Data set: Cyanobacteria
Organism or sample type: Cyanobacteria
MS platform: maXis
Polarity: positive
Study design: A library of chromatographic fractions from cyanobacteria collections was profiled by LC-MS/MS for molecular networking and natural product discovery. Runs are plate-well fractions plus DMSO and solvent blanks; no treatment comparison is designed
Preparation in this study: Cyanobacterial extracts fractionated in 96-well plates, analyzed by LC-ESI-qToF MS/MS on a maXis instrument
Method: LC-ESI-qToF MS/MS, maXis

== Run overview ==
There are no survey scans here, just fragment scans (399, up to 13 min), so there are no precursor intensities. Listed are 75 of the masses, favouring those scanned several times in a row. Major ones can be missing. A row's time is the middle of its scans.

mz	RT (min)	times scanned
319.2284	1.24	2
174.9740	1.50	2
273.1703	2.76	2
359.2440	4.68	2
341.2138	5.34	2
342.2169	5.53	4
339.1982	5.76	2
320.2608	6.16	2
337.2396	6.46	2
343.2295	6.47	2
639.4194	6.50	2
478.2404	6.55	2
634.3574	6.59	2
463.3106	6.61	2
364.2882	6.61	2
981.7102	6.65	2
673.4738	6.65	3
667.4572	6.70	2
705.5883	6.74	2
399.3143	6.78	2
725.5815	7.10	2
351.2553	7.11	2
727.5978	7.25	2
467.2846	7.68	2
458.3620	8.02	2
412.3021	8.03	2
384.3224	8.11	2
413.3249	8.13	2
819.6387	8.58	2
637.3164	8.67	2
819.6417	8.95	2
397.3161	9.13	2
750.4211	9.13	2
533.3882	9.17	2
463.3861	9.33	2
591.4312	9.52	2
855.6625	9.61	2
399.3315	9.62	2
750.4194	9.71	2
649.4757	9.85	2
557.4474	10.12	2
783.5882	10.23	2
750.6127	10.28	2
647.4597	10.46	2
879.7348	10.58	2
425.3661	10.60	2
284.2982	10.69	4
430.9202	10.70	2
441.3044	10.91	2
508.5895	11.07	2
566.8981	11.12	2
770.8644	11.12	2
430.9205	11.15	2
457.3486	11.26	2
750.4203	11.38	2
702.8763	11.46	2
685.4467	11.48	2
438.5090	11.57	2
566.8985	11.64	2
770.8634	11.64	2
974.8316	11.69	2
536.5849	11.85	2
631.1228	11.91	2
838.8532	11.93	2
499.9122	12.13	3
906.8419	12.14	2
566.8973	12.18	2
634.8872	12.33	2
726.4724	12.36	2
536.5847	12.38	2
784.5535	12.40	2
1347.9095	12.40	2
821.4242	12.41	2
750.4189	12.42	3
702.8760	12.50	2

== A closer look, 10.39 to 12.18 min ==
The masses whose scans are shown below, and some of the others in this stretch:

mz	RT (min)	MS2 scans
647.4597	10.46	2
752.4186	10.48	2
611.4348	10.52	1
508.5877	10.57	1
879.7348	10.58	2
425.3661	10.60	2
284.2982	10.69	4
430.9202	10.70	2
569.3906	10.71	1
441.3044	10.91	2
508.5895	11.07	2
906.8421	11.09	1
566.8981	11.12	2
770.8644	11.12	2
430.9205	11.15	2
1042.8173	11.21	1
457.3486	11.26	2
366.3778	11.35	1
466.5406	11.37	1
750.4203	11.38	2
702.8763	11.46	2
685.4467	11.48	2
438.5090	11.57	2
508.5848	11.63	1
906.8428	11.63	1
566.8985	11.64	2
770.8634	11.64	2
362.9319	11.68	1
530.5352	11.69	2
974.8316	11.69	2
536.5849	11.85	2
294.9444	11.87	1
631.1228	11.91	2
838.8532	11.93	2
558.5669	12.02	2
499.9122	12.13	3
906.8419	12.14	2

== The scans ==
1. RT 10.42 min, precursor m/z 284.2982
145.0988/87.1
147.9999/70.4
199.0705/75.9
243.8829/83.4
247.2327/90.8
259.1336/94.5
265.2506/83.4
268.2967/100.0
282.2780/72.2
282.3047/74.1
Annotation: Best ion formula, uncertain: C18H38NO+. A better scan would help confirm this.

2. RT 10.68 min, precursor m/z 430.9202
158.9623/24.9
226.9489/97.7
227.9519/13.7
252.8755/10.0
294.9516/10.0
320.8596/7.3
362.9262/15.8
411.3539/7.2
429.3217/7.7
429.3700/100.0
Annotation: Reads as inorganic or metal-containing ion. A better scan would help confirm this. (p = 0.60)

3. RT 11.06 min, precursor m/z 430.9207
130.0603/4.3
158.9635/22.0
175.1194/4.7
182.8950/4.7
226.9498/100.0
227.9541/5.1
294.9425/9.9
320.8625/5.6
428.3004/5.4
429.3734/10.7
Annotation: Reads as inorganic or metal-containing ion. A better scan would help confirm this. (p = 0.55)

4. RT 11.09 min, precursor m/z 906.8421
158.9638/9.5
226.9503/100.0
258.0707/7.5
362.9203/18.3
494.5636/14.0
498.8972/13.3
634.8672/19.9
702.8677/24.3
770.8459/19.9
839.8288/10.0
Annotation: Best ion formula, uncertain: C57H112NO6+. A better scan would help confirm this. Much of the strong signal is not assigned to this ion.

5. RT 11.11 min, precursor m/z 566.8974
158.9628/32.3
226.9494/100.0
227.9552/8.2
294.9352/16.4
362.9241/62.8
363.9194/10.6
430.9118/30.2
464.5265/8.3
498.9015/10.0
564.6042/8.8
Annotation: Reads as inorganic or metal-containing ion. (p = 0.80)

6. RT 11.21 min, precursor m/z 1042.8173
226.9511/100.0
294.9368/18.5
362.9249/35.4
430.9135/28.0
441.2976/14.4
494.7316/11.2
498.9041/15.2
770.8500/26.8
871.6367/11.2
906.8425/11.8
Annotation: Best ion formula, uncertain: C64H109NNaO8+. This ion alone may not settle the call. Much of the strong signal is not assigned to this ion.

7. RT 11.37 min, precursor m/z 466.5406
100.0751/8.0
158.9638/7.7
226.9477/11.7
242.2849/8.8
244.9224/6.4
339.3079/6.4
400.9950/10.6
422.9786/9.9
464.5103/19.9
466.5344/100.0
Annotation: Best ion formula, uncertain: C32H68N+. A better scan would help confirm this.

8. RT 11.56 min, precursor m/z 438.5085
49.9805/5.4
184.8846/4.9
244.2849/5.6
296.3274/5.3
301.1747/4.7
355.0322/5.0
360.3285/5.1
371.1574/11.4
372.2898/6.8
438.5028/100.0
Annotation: Best ion formula, uncertain: C30H64N+. A better scan would help confirm this.

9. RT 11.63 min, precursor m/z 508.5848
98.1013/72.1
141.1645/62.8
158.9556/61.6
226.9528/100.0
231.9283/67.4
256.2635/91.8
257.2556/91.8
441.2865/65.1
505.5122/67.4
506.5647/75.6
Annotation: Best ion formula, uncertain: C35H74N+. A better scan would help confirm this.

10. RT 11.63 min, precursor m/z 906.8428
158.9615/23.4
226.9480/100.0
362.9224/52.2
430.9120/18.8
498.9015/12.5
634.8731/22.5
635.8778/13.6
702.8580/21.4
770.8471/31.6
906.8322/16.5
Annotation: Best ion formula, uncertain: C57H112NO6+. A better scan would help confirm this. Much of the strong signal is not assigned to this ion.

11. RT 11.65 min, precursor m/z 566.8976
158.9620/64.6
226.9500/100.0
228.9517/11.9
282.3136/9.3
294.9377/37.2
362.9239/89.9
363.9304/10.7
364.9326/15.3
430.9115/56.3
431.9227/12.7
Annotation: Reads as inorganic or metal-containing ion. (p = 0.80)

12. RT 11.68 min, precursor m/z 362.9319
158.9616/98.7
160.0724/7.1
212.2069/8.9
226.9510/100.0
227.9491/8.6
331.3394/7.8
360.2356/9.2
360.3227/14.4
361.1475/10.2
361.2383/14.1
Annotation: Reads as inorganic or metal-containing ion. (p = 0.80)

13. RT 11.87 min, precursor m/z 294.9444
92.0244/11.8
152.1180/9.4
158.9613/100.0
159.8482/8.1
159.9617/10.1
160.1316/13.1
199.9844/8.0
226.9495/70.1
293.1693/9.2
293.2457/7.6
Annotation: Reads as inorganic or metal-containing ion. (p = 0.80)

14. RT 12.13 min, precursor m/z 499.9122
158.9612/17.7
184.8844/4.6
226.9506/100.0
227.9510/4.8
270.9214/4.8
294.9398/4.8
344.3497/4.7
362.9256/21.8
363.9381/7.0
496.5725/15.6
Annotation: Reads as inorganic or metal-containing ion. (p = 0.80)

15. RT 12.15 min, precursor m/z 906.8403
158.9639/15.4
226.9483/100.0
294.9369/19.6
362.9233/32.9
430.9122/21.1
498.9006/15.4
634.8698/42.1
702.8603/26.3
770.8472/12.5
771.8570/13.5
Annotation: Best ion formula, uncertain: C57H112NO6+. A better scan would help confirm this. Much of the strong signal is not assigned to this ion.

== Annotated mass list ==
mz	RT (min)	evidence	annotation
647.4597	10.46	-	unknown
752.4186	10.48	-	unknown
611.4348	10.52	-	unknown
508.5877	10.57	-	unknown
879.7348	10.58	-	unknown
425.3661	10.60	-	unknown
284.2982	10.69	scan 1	tentatively C18H38NO+
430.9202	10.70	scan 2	probably an inorganic or metal-containing ion
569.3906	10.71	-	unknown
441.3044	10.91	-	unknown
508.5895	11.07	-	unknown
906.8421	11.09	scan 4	tentatively C57H112NO6+ (the spectrum may be mixed)
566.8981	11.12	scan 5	probably an inorganic or metal-containing ion
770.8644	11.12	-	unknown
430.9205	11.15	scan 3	probably an inorganic or metal-containing ion
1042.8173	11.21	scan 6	tentatively C64H109NNaO8+ (the spectrum may be mixed)
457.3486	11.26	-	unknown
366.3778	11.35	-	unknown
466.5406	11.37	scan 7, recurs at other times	tentatively C32H68N+ (perhaps background, or a peak's tail)
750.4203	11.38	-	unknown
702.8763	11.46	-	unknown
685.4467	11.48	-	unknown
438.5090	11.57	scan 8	tentatively C30H64N+
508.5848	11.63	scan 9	tentatively C35H74N+
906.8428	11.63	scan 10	tentatively C57H112NO6+ (the spectrum may be mixed)
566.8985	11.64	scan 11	probably an inorganic or metal-containing ion
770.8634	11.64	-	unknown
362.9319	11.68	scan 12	probably an inorganic or metal-containing ion
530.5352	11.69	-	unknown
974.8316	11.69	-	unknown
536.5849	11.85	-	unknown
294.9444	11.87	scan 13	probably an inorganic or metal-containing ion
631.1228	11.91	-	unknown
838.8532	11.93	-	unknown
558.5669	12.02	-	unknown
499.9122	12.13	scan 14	probably an inorganic or metal-containing ion
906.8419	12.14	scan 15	tentatively C57H112NO6+ (the spectrum may be mixed)